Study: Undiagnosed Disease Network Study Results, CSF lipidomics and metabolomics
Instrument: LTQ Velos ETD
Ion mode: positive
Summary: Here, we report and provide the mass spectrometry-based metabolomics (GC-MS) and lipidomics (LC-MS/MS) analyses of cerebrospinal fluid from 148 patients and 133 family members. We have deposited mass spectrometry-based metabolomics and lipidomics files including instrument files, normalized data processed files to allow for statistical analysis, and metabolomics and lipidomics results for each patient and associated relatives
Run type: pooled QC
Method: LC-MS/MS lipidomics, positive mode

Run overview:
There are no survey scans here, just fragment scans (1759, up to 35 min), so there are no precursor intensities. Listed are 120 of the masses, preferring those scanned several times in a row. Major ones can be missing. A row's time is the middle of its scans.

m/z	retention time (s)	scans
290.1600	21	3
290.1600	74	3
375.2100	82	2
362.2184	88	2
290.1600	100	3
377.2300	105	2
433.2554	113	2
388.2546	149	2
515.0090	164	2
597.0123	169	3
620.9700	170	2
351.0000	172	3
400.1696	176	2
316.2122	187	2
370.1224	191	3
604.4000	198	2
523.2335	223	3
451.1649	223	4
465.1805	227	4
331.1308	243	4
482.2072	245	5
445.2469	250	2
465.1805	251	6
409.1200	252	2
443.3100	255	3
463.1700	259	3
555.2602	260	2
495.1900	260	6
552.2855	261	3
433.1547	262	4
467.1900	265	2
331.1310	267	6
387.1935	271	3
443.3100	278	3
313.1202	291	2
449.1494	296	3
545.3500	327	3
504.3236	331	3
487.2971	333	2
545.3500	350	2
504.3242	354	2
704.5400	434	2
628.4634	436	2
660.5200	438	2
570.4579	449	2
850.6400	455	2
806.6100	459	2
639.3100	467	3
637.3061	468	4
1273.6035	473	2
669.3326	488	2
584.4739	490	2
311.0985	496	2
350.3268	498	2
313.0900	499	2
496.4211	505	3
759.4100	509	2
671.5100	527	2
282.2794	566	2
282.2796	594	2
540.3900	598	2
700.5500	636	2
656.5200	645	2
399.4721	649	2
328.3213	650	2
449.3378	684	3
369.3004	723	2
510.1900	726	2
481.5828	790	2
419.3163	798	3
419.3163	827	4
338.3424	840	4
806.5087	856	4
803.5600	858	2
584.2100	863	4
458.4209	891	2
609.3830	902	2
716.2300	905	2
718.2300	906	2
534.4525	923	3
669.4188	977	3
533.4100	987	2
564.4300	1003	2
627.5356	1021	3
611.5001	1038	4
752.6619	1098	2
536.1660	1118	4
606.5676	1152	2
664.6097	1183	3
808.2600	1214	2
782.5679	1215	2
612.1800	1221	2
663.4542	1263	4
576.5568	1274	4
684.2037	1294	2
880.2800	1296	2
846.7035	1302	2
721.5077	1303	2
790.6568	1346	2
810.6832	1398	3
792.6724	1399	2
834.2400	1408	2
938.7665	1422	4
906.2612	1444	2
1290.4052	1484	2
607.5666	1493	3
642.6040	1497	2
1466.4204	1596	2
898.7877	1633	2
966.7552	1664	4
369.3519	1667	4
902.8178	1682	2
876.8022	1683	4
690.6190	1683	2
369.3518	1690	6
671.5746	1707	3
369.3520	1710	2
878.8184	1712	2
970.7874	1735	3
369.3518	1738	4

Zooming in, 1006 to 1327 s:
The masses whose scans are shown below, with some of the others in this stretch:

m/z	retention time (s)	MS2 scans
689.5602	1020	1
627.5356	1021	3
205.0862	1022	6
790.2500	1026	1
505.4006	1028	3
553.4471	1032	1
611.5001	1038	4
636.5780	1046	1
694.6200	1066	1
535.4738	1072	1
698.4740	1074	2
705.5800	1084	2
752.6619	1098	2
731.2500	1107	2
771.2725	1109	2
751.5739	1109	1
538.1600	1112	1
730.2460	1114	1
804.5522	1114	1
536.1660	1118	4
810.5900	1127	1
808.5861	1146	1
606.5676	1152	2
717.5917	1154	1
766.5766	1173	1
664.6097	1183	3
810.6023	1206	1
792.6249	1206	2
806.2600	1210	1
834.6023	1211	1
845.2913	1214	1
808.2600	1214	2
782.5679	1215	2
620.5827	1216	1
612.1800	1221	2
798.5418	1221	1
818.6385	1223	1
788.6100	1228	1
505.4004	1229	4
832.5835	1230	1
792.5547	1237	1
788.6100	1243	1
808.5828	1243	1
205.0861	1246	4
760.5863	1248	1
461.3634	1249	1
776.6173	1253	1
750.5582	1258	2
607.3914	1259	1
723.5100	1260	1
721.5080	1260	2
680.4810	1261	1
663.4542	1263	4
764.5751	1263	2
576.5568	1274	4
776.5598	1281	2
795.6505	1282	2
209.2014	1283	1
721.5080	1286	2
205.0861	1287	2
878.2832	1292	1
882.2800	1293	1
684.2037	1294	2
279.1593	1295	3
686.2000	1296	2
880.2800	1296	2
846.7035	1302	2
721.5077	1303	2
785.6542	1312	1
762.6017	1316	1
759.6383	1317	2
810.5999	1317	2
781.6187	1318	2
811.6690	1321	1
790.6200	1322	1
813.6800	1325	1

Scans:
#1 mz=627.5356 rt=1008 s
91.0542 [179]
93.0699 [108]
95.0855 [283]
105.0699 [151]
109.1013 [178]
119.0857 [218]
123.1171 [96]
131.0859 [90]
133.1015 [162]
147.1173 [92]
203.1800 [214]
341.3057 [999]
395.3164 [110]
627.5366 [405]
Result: Peaks explained: 341.3057 C21H41O3+, 95.0855 C7H11+. Best ion formula, uncertain: C41H71O4+.

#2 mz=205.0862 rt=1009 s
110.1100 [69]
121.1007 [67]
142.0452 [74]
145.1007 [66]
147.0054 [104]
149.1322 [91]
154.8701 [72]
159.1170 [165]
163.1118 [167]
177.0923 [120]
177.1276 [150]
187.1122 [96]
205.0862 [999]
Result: Precursor loses CO to 177.0923. Best ion formula, uncertain: C12H13O3+. This scan alone may not settle the call.

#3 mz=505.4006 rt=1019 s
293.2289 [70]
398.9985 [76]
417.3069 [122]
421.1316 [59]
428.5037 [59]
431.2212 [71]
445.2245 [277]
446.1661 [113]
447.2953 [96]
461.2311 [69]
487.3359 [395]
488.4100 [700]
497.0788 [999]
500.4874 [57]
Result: Best ion formula, uncertain: C30H53N2O4+. This scan alone may not settle the call. Much of the strong signal is not assigned to this ion.

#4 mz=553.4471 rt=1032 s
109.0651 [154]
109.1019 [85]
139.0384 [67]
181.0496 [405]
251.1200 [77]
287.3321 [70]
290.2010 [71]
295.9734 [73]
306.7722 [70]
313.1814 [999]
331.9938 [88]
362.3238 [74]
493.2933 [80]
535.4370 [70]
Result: Small ions: 109.1019 C8H13+, 109.0651 C7H9O+.

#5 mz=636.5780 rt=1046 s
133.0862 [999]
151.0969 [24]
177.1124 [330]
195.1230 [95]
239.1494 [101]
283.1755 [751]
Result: Assigned ions: 283.1755 C12H27O7+, 239.1494 C10H23O6+, 195.1230 C8H19O5+. Best ion formula, uncertain: C36H78NO7+. Confidence 0.58.
Chance of each structure for C36H74O7 [M+NH4]+:
- CCCCCCCCCCCCCCCCCCCCCCCCOCCOCCOCCOCCOCCOCCO (in silico), p=15%
- something else, p=85%

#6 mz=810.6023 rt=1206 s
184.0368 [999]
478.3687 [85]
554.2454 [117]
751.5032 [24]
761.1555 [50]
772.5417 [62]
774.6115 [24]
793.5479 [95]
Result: Likely formula C46H84NO8P ([M+H]+, ion C46H85NO8P+). Confidence 0.81. Likely class: Glycerophospholipids.

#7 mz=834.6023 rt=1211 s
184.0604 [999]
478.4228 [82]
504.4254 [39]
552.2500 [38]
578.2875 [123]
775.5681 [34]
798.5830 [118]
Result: Precursor loses 2 H2O to 798.5830. Best ion formula, uncertain: C48H85NO8P+. Confidence 0.61.

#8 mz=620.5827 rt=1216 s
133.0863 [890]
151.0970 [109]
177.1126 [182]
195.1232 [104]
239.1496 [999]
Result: Small ions: 151.0970 C6H15O4+, 133.0863 C6H13O3+. Often a marker: 133.0863 (polyethylene glycol unit); isomers are possible.

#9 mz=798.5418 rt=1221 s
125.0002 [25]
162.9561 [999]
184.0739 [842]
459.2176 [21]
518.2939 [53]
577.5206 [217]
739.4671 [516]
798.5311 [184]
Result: Precursor loses C3H9N to 739.4671. Assigned product ions: 739.4671 C39H73KO8P+, 577.5206 C37H69O4+, 162.9561 C2H5KO4P+. Likely formula C42H82NO8P ([M+K]+, ion C42H82KNO8P+). Confidence 0.88. Likely class: Glycerophospholipids.

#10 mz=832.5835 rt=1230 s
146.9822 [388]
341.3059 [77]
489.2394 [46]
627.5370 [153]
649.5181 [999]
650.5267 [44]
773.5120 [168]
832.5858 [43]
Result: Precursor loses C3H9N to 773.5120. Assigned ions: 773.5120 C43H75NaO8P+, 146.9822 C2H5NaO4P+. Tentatively the lipid PC 38:4 (C46H84NO8P, [M+Na]+). Confidence 0.50.

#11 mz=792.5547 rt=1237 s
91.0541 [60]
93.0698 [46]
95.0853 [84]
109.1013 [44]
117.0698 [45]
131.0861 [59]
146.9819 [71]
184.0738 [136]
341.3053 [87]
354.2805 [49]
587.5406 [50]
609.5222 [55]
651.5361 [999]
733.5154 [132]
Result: Fragments: 733.5154 C43H74O7P+, 341.3053 C21H41O3+, 184.0738 C5H15NO4P+, 131.0861 C10H11+, 95.0853 C7H11+, 91.0541 C7H7+. Ion formula C45H79NO8P+; adduct and structure open. Confidence 0.99. Likely class: Glycerophospholipids.

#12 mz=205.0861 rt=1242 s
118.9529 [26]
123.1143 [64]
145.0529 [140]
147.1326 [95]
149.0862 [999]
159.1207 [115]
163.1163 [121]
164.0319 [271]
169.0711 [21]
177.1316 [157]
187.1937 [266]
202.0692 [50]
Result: Best ion formula, uncertain: C12H13O3+. This scan alone may not settle the call. Much of the strong signal is not assigned to this ion.

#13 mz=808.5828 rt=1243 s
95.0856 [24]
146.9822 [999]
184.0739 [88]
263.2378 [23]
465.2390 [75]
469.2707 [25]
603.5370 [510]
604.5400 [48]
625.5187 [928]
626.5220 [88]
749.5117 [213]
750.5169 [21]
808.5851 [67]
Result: Precursor loses C3H9N to 749.5117. Ion formula C44H84NNaO8P+; adduct and structure open. Confidence 0.95. Likely class: Glycerophospholipids.

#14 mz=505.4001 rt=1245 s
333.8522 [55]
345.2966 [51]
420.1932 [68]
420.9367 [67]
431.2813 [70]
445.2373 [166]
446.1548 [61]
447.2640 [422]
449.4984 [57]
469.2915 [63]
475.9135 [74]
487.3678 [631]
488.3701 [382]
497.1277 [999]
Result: Best ion formula, uncertain: C30H53N2O4+. This scan alone may not settle the call.

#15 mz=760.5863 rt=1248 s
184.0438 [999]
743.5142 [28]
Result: Ion formula C42H83NO8P+; adduct and structure open. Confidence 0.96. Likely class: Glycerophospholipids. This scan alone may not settle the call.

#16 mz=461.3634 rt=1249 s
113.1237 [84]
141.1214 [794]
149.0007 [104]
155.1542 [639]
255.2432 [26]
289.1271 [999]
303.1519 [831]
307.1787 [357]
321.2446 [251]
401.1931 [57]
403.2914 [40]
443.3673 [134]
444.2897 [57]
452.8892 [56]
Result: Ion formula C29H49O4+; adduct and structure open. This scan alone may not settle the call. Much of the strong signal is not assigned to this ion.

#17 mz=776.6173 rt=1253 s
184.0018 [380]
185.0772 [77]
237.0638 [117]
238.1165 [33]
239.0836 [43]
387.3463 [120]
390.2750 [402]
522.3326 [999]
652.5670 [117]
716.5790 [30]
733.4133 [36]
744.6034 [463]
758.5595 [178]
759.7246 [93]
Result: Probably PE 38:0, C43H86NO8P, as [M+H]+. Confidence 0.75.

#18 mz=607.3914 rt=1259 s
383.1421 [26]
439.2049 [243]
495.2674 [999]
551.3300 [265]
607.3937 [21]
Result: Precursor loses C4H8 to 551.3300. Peaks explained: 551.3300 C34H48O4P+, 495.2674 C30H40O4P+. Likely formula C38H55O4P ([M+H]+, ion C38H56O4P+). Confidence 0.88. Likely class: Organic phosphoric acids and derivatives.
Chance of each structure for C38H55O4P [M+H]+:
- CC(C)(C)c1ccc(OP(=O)(Oc2ccc(C(C)(C)C)cc2C(C)(C)C)Oc2ccc(C(C)(C)C)cc2C(C)(C)C)cc1 (in silico), p=16%
- (2-tert-butylphenyl) bis(2,4-ditert-butylphenyl) phosphate, CC(C)(C)c1ccc(OP(=O)(Oc2ccccc2C(C)(C)C)Oc2ccc(C(C)(C)C)cc2C(C)(C)C)c(C(C)(C)C)c1, p=4%
- something else, p=80%

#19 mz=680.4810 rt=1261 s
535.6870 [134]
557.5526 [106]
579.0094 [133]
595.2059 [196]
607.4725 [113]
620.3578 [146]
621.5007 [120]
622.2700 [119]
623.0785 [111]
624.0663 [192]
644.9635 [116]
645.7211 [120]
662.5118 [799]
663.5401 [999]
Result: Best ion formula, uncertain: C42H67NO4P+. Another ion of the same compound would help confirm this.

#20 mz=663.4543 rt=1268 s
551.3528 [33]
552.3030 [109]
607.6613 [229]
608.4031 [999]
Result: Ion formula C42H64O4P+; adduct and structure open. This scan alone may not settle the call.

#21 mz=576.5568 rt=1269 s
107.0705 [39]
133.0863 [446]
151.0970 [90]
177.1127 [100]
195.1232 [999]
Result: Likely formula C34H70O5 ([M+NH4]+, ion C34H74NO5+). Confidence 0.80.
Chance of each structure for C34H70O5 [M+NH4]+:
- CCCCCCCCCCCCCCCCCCCCCCCCCCOCCOCCOCCOCCO (in silico), p=15%
- CCCCCCCCCCCCCOCCOCCOCCOCCOCCCCCCCCCCCCC, p=5%
- something else, p=80%

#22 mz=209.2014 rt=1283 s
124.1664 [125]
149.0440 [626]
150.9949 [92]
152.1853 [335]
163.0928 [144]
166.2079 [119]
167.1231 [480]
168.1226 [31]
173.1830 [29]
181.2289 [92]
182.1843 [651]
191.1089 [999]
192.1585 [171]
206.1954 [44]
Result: Ion formula C13H25N2+; adduct and structure open. This scan alone may not settle the call.

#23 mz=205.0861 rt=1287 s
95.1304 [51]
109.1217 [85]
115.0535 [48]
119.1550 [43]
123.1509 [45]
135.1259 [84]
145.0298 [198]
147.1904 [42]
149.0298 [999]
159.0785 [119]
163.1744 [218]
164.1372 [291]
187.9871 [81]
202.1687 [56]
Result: Ion formula C12H13O3+; adduct and structure open. This scan alone may not settle the call. Much of the strong signal is not assigned to this ion.

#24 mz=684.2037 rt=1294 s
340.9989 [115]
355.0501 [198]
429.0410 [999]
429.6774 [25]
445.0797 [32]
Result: Reads as siloxane background ion. This scan alone may not settle the call. Confidence 0.93.

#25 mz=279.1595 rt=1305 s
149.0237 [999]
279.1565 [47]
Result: Likely formula C16H22O4 ([M+H]+, ion C16H23O4+). Confidence 0.78. Likely class: Benzene and substituted derivatives.
Chance of each structure for C16H22O4 [M+H]+:
- Dibutyl phthalate, CCCCOC(=O)c1ccccc1C(=O)OCCCC, p=30%
- Diisobutyl phthalate, CC(C)COC(=O)c1ccccc1C(=O)OCC(C)C, p=7%
- Octyl hydrogen phthalate, CCCCCCCCOC(=O)c1ccccc1C(=O)O, p=7%
- something else, p=56%

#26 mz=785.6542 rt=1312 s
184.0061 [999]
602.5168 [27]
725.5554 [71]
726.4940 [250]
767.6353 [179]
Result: Ion formula C45H90N2O6P+; adduct and structure open. This scan alone may not settle the call.

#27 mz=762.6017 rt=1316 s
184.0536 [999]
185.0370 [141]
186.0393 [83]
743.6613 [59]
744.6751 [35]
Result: Fragments: 186.0393 C7H8NO5+, 185.0370 C8H10O3P+. Best ion formula, uncertain: C42H85NO8P+.

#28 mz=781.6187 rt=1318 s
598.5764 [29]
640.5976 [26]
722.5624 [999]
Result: Likely formula C43H87N2O6P ([M+Na]+, ion C43H87N2NaO6P+). Confidence 0.90. Likely class: Sphingolipids. This scan alone may not settle the call.

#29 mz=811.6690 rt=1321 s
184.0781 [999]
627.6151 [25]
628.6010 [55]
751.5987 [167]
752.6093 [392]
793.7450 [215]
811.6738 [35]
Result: Best ion formula, uncertain: C47H92N2O6P+. Much of the strong signal is not assigned to this ion.

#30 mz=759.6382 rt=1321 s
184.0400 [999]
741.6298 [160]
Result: Appears at about the same time as scan 28, and together they fit one molecule, C43H87N2O6P, as [M+Na]+ there and [M+H]+ here. The ion is then C43H88N2O6P+.

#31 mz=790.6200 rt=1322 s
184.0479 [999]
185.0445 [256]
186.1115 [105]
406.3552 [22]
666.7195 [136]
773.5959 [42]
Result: Best ion formula, uncertain: C47H84NO8+. This scan alone may not settle the call. Much of the strong signal is not assigned to this ion.

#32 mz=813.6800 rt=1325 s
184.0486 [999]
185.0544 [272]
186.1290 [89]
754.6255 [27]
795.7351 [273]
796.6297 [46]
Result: Best ion formula, uncertain: C47H92N2O6P+. What was isolated is the M+2 isotope of that ion.

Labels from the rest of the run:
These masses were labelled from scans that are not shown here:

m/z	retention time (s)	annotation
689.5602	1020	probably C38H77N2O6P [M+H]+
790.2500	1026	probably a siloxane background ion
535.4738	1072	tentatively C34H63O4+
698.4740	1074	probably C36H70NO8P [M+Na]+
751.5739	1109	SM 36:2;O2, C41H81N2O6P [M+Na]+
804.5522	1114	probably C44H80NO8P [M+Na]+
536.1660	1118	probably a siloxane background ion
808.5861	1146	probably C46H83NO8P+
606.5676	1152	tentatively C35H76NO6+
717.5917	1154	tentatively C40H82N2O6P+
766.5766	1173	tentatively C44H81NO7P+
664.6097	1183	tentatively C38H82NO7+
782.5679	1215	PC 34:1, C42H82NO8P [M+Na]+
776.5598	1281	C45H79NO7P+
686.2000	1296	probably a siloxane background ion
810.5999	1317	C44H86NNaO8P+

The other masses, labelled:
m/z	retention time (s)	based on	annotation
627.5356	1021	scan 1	tentatively C41H71O4+
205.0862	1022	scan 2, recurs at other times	tentatively C12H13O3+ (perhaps background, or a peak's tail)
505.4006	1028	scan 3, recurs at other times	tentatively C30H53N2O4+ (the spectrum may be mixed) (perhaps background, or a peak's tail)
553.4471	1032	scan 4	no label
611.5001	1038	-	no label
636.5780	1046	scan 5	tentatively C36H78NO7+
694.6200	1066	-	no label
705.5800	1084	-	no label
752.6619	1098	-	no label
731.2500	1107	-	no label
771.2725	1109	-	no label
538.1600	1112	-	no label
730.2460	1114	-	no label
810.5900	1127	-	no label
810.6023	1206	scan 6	probably C46H84NO8P [M+H]+
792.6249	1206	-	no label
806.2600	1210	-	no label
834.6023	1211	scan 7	tentatively C48H85NO8P+
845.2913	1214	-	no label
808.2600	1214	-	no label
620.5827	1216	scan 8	no label
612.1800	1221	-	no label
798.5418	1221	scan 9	probably C42H82NO8P [M+K]+
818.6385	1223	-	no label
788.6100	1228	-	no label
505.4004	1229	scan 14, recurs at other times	tentatively C30H53N2O4+ (perhaps background, or a peak's tail)
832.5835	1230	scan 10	tentatively PC 38:4, C46H84NO8P [M+Na]+
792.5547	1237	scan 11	C45H79NO8P+
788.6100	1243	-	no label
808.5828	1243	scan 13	C44H84NNaO8P+
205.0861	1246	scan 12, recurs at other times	tentatively C12H13O3+ (the spectrum may be mixed) (perhaps background, or a peak's tail)
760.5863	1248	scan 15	probably C42H83NO8P+
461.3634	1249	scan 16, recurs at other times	probably C29H49O4+ (the spectrum may be mixed) (perhaps background, or a peak's tail)
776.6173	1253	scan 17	likely PE 38:0, C43H86NO8P [M+H]+
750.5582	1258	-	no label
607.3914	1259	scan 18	probably C38H55O4P [M+H]+
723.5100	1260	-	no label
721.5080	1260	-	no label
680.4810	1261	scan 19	tentatively C42H67NO4P+
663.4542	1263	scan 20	probably C42H64O4P+
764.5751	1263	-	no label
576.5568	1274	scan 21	probably C34H70O5 [M+NH4]+
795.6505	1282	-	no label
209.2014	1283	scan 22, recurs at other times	probably C13H25N2+ (perhaps background, or a peak's tail)
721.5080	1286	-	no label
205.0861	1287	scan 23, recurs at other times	probably C12H13O3+ (the spectrum may be mixed) (perhaps background, or a peak's tail)
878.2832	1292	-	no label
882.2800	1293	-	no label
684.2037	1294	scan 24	probably a siloxane background ion
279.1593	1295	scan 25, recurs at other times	probably C16H22O4 [M+H]+ (perhaps background, or a peak's tail)
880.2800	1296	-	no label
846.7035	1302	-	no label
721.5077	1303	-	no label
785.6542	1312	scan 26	probably C45H90N2O6P+
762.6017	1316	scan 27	tentatively C42H85NO8P+
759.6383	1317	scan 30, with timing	probably [M+H]+ of the molecule that gives 781.6187 (C43H87N2O6P)
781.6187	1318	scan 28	probably C43H87N2O6P [M+Na]+
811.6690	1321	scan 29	tentatively C47H92N2O6P+ (the spectrum may be mixed)
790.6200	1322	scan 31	tentatively C47H84NO8+ (the spectrum may be mixed)
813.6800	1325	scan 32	perhaps an isotope peak of C47H92N2O6P+

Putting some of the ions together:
- At 1318 s, 2 masses probably come from one molecule, C43H87N2O6P: 781.6187 [M+Na]+ and 759.6383 [M+H]+.